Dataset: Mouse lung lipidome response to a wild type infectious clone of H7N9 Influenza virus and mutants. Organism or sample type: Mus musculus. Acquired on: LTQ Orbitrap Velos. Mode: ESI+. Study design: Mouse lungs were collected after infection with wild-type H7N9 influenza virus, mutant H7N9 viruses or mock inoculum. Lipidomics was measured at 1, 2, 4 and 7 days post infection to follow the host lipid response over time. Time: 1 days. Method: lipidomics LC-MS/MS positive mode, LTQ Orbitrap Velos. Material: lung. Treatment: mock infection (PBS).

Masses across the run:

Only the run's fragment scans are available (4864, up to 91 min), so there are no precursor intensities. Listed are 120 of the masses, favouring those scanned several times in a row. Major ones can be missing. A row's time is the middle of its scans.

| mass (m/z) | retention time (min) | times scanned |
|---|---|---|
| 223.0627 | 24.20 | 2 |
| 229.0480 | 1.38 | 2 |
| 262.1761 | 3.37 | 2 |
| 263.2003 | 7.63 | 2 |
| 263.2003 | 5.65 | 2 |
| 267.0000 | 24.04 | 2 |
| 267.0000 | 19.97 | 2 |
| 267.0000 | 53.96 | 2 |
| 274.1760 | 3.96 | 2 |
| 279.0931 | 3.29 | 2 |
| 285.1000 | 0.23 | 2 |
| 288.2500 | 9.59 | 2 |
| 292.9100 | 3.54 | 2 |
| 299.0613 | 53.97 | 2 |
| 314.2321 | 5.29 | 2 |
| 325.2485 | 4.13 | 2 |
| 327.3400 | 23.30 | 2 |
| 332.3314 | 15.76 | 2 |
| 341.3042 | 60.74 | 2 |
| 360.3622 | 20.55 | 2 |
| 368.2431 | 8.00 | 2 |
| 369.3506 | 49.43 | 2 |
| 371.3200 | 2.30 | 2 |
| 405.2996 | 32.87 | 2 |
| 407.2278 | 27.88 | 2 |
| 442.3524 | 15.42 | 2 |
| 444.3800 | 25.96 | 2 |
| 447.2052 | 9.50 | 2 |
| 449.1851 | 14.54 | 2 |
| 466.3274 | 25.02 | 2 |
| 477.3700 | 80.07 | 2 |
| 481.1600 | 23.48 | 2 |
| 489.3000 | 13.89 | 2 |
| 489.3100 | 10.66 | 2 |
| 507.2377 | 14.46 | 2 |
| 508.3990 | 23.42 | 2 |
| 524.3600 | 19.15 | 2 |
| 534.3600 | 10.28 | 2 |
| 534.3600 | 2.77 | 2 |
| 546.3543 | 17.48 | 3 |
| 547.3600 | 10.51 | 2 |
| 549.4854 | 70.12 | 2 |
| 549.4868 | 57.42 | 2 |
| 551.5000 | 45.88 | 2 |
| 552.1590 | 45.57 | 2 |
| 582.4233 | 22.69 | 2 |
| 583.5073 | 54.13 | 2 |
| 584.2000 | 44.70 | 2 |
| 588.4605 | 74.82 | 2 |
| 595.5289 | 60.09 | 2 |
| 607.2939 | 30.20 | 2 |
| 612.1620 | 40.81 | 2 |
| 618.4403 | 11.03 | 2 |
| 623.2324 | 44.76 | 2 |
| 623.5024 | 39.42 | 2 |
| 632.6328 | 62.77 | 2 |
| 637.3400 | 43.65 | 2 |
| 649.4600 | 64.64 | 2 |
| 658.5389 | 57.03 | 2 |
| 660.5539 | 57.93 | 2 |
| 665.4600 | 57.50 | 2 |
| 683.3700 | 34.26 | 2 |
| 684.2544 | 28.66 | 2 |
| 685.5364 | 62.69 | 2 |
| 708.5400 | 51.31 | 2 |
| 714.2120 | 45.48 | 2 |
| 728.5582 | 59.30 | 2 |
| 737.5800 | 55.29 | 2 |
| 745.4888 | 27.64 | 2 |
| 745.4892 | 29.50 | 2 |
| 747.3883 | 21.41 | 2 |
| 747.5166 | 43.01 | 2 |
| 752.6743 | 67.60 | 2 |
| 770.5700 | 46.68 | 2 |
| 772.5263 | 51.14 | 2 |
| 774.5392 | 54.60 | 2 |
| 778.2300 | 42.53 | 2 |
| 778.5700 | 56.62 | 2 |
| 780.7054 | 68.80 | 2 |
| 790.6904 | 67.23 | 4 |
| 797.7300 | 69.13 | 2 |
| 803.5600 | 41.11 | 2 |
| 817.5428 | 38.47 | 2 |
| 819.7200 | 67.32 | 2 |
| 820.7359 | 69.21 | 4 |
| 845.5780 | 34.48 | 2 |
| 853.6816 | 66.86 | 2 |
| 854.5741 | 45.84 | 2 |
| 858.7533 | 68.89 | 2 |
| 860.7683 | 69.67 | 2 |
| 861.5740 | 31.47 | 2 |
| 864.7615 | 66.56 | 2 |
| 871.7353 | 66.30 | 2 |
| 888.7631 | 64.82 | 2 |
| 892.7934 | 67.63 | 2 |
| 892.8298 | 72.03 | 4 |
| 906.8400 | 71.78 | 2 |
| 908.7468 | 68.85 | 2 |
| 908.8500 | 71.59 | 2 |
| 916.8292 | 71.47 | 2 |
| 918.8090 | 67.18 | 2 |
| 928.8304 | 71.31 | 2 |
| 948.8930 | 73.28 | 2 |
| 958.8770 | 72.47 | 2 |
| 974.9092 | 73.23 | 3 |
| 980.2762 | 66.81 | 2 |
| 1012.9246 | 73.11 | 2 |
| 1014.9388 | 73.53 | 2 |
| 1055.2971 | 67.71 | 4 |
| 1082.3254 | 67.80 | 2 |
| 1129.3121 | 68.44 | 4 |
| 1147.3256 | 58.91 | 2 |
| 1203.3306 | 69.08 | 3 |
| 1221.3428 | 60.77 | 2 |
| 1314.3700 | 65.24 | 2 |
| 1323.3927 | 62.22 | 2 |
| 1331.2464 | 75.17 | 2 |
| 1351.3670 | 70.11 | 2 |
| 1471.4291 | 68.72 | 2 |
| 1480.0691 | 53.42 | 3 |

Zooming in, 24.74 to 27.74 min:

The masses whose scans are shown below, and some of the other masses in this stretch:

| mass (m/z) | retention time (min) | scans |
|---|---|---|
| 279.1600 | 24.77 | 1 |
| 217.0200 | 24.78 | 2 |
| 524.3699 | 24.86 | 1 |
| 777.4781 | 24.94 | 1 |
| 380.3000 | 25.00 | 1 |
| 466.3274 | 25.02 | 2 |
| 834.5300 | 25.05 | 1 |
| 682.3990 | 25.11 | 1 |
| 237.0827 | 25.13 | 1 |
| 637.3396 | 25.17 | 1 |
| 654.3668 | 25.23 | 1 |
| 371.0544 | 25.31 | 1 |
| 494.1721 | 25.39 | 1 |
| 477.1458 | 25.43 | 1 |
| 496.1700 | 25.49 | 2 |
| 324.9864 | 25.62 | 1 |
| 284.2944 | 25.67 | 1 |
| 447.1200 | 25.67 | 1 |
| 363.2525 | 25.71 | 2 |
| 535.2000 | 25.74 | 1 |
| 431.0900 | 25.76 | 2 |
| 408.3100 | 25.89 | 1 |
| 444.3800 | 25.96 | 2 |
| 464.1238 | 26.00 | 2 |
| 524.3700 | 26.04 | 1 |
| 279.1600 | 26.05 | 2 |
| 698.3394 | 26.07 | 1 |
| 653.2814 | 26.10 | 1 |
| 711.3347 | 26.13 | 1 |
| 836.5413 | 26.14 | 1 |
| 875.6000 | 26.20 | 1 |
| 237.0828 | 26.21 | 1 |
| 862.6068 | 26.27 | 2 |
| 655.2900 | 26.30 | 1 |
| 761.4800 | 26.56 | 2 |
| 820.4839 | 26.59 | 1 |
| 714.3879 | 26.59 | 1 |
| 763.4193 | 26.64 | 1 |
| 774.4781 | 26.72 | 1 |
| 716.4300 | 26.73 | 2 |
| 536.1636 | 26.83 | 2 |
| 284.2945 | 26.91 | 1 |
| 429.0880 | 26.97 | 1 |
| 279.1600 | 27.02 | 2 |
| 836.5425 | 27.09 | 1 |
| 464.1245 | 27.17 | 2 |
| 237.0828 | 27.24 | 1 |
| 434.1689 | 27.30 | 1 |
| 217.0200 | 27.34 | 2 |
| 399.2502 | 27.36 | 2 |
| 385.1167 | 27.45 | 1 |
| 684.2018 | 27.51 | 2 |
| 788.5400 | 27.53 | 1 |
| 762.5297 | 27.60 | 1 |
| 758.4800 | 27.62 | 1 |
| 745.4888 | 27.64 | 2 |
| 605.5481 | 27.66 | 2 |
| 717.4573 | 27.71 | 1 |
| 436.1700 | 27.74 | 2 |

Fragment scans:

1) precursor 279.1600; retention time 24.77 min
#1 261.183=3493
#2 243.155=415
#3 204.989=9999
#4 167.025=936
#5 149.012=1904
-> Tentative composition C16H23O4+. This scan alone may not settle the call. Much of the strong signal is not assigned to this ion.

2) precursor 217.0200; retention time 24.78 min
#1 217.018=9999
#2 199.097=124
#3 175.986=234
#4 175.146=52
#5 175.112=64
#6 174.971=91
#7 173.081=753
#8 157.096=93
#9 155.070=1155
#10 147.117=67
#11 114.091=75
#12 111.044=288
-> No confident formula. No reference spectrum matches.

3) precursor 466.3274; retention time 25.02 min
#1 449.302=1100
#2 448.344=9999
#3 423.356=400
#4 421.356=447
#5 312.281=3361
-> Composition C23H49NO6P+; not identified further. This scan alone may not settle the call. Much of the strong signal is not assigned to this ion.

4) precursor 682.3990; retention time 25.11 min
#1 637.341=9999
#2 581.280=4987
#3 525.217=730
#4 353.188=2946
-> Precursor loses C2H7N to 637.341. No confident formula. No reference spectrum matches.

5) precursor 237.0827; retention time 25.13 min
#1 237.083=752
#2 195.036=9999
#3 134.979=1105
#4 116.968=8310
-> Reads as inorganic or metal-containing ion.

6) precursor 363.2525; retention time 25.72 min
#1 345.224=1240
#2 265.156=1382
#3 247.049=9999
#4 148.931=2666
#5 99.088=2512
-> Composition C22H35O4+; not identified further. This scan alone may not settle the call. Much of the strong signal is not assigned to this ion.

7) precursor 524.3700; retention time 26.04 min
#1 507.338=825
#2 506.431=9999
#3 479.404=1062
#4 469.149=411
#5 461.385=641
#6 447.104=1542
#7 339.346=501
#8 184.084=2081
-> Tentative composition C26H55NO7P+. Much of the strong signal is not assigned to this ion.

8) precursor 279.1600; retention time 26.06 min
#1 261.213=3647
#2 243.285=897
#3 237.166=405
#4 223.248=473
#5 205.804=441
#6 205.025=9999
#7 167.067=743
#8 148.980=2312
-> Composition C16H23O4+; not identified further. This scan alone may not settle the call. Much of the strong signal is not assigned to this ion.

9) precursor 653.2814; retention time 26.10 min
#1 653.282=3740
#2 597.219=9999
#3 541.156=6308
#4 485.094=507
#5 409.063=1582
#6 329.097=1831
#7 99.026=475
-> Precursor loses C4H8 to 597.219. Tentative formulas, best first: C29H49O14S+ 0.26. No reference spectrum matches.

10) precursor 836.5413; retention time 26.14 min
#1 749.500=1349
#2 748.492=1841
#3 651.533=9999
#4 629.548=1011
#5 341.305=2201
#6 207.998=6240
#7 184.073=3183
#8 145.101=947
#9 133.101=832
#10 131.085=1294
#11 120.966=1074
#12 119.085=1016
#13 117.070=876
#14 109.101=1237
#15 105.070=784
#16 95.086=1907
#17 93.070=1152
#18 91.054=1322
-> Tentatively the lipid PS 40:6 (C46H78NO10P, [M+H]+).
Annotated peaks:
- 748.492 C42H71NO8P+
- 629.548 C41H73O4+
- 341.305 C21H41O3+
- 184.073 C5H15NO4P+
- 145.101 C11H13+
- 133.101 C10H13+
- 131.085 C10H11+
- 119.085 C9H11+
- 117.070 C9H9+
- 109.101 C8H13+
- 105.070 C8H9+
- 95.086 C7H11+
- 93.070 C7H9+
- 91.054 C7H7+

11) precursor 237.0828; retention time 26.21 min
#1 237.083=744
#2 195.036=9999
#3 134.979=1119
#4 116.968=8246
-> Reads as inorganic or metal-containing ion.

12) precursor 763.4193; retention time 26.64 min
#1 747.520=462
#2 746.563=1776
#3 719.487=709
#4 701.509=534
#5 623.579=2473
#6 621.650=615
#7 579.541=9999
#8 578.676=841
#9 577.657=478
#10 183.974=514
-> Tentative composition C39H64NaO13+. This scan alone may not settle the call. Much of the strong signal is not assigned to this ion.

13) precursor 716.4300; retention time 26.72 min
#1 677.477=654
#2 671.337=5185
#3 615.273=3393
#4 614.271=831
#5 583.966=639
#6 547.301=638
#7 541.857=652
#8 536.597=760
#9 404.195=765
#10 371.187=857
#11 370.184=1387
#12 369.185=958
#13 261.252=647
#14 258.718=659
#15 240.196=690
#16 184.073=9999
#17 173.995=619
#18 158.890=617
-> Level 3: PC 32:9 | C40H62NO8P | [M+H]+. Only the total of carbons and double bonds is known.
Annotated peaks:
- 371.187 C22H27O5+
- 369.185 C26H25O2+
- 240.196 C14H26NO2+
- 184.073 C5H15NO4P+
- 173.995 C5H5NO4P+

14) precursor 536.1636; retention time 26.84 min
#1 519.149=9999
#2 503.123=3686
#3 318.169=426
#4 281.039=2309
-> Reads as siloxane background ion. This scan alone may not settle the call.

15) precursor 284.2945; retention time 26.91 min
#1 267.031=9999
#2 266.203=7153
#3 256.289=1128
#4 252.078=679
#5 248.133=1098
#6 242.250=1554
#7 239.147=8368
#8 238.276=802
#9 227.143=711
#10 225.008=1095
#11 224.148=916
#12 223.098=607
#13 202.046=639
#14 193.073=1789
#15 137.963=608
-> Tentative composition C18H38NO+. Much of the strong signal is not assigned to this ion.

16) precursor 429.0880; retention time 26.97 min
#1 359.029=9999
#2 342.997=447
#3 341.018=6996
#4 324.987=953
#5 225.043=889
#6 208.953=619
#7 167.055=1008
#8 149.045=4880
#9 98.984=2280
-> Reads as siloxane background ion.

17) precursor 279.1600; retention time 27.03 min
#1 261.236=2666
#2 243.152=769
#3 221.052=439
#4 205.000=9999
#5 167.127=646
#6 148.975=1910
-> Composition C16H23O4+; not identified further. This scan alone may not settle the call. Much of the strong signal is not assigned to this ion.

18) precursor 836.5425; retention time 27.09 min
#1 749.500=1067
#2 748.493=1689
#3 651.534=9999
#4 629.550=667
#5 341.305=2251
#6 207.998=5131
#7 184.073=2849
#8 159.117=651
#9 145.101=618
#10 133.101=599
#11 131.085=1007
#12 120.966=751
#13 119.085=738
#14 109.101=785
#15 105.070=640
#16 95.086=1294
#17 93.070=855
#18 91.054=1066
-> PS 40:6, C46H78NO10P, [M+H]+; phosphatidylserine by its class-specific fragments. Only the total of carbons and double bonds is known.
Annotated peaks:
- 748.493 C42H71NO8P+
- 629.550 C41H73O4+
- 341.305 C21H41O3+
- 159.117 C12H15+
- 145.101 C11H13+
- 133.101 C10H13+
- 131.085 C10H11+
- 119.085 C9H11+
- 109.101 C8H13+
- 105.070 C8H9+
- 95.086 C7H11+
- 93.070 C7H9+
- 91.054 C7H7+

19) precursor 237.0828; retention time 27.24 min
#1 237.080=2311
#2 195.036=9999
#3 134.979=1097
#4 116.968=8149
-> Reads as inorganic or metal-containing ion.

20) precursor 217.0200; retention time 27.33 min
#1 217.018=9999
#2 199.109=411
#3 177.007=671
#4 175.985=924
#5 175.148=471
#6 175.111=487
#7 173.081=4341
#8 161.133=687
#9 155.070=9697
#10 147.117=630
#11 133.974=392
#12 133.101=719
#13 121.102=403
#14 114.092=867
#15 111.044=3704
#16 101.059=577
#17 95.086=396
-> No confident formula. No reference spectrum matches.

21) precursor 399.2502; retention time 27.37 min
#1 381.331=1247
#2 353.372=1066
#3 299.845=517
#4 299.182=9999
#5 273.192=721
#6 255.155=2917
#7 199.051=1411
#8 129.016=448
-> Composition C18H40O7P+; not identified further. This scan alone may not settle the call. Much of the strong signal is not assigned to this ion.

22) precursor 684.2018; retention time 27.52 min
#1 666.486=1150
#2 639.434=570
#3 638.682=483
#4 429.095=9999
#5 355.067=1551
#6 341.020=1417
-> Reads as siloxane background ion. This scan alone may not settle the call.

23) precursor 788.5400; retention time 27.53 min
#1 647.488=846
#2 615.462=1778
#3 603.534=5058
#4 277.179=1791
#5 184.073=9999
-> Fragments are those of a phosphatidylserine. Mass fits PS 36:2, C42H78NO10P, as [M+H]+.
Annotated peaks:
- 647.488 C39H67O7+
- 603.534 C39H71O4+
- 277.179 C17H25O3+

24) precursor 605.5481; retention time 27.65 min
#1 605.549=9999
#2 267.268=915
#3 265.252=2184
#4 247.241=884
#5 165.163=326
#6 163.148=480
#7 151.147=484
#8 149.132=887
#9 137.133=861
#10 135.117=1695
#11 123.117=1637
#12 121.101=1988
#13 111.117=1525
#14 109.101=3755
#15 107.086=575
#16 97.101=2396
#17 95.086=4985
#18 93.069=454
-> Ion C39H73O4+, likely [M+H-H2O]+ of C39H74O5; structure open. Likely class: Glycerolipids.
Annotated peaks:
- 605.549 C39H73O4+ (precursor)
- 267.268 C18H35O+
- 265.252 C18H33O+
- 247.241 C18H31+
- 165.163 C12H21+
- 163.148 C12H19+
- 151.147 C11H19+
- 149.132 C11H17+
- 137.133 C10H17+
- 135.117 C10H15+
- 123.117 C9H15+
- 121.101 C9H13+
- 111.117 C8H15+
- 109.101 C8H13+
- 107.086 C8H11+
- 97.101 C7H13+
- 95.086 C7H11+
- 93.069 C7H9+

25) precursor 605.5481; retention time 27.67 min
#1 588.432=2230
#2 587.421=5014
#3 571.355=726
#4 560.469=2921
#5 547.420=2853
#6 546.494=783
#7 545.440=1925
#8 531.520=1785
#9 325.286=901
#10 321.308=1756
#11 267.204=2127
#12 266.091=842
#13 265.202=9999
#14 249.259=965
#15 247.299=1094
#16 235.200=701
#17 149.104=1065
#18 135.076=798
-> Composition C39H73O4+; not identified further. This scan alone may not settle the call.

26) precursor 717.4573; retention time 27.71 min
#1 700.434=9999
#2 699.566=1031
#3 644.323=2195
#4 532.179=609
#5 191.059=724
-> [M+NH4]+ of C42H57N3O6, probably Antioxidant TH-1790, Cc1cc(C(C)(C)C)c(O)c(C)c1Cn1c(=O)n(Cc2c(C)cc(C(C)(C)C)c(O)c2C)c(=O)n(Cc2c(C)cc(C(C)(C)C)c(O)c2C)c1=O. This scan alone may not settle the call.
Annotated peaks:
- 700.434 C42H58N3O6+
Possible structures for C42H57N3O6 [M+NH4]+ (probability):
- Antioxidant TH-1790, Cc1cc(C(C)(C)C)c(O)c(C)c1Cn1c(=O)n(Cc2c(C)cc(C(C)(C)C)c(O)c2C)c(=O)n(Cc2c(C)cc(C(C)(C)C)c(O)c2C)c1=O: 76%
- none of these: 24%

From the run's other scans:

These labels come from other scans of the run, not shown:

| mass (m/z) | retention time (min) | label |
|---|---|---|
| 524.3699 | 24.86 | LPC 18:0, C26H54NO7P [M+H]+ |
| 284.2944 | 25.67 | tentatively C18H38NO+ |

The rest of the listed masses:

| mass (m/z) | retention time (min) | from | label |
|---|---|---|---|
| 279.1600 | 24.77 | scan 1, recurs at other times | tentatively C16H23O4+ (the spectrum may be mixed) (perhaps background, or a peak's tail) |
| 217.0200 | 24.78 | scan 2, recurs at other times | not assigned (perhaps background, or a peak's tail) |
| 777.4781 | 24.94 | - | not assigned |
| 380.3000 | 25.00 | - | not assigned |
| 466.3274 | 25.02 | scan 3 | probably C23H49NO6P+ (the spectrum may be mixed) |
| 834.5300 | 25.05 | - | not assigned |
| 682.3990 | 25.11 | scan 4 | not assigned |
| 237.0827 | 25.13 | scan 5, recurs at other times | probably an inorganic or metal-containing ion (perhaps background, or a peak's tail) |
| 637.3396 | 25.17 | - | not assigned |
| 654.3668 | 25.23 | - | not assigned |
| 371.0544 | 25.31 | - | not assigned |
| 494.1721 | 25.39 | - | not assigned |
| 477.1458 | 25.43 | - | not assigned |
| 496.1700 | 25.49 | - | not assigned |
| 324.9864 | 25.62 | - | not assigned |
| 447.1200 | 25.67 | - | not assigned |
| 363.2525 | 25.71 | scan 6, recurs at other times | probably C22H35O4+ (the spectrum may be mixed) (perhaps background, or a peak's tail) |
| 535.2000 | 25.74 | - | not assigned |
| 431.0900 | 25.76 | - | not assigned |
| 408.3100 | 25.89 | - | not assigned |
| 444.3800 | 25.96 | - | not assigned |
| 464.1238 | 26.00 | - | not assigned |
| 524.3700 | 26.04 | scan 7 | tentatively C26H55NO7P+ (the spectrum may be mixed) |
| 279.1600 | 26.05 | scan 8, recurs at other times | probably C16H23O4+ (the spectrum may be mixed) (perhaps background, or a peak's tail) |
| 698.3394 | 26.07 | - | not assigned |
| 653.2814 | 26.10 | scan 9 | not assigned |
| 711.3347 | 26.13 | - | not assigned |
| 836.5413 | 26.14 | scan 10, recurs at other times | tentatively PS 40:6, C46H78NO10P [M+H]+ (perhaps background, or a peak's tail) |
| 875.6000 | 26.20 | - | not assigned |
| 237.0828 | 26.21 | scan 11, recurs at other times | probably an inorganic or metal-containing ion (perhaps background, or a peak's tail) |
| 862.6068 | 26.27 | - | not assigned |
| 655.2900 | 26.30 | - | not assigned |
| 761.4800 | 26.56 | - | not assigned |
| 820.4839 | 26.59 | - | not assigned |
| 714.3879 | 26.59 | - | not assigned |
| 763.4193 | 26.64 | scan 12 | tentatively C39H64NaO13+ (the spectrum may be mixed) |
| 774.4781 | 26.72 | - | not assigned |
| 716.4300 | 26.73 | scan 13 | PC 32:9, C40H62NO8P [M+H]+ |
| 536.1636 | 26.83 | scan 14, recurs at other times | probably a siloxane background ion (perhaps background, or a peak's tail) |
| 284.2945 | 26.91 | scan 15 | tentatively C18H38NO+ (the spectrum may be mixed) |
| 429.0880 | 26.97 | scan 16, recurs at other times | probably a siloxane background ion (perhaps background, or a peak's tail) |
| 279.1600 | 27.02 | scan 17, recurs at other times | probably C16H23O4+ (the spectrum may be mixed) (perhaps background, or a peak's tail) |
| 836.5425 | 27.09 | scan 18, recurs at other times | PS 40:6, C46H78NO10P [M+H]+ (perhaps background, or a peak's tail) |
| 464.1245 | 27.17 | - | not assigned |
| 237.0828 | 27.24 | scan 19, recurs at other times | probably an inorganic or metal-containing ion (perhaps background, or a peak's tail) |
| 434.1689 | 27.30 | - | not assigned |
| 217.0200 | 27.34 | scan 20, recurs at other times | not assigned (perhaps background, or a peak's tail) |
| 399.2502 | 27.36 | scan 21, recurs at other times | probably C18H40O7P+ (the spectrum may be mixed) (perhaps background, or a peak's tail) |
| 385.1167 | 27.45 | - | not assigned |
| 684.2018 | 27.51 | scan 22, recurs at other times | probably a siloxane background ion (perhaps background, or a peak's tail) |
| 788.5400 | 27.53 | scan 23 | PS 36:2, C42H78NO10P [M+H]+ |
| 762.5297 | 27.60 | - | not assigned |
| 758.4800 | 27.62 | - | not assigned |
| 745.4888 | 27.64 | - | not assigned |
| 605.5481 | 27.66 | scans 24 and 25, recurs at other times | probably C39H74O5 [M+H-H2O]+ (perhaps background, or a peak's tail) |
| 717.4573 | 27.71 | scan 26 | likely Antioxidant TH-1790, C42H57N3O6 [M+NH4]+, usually a lab contaminant |
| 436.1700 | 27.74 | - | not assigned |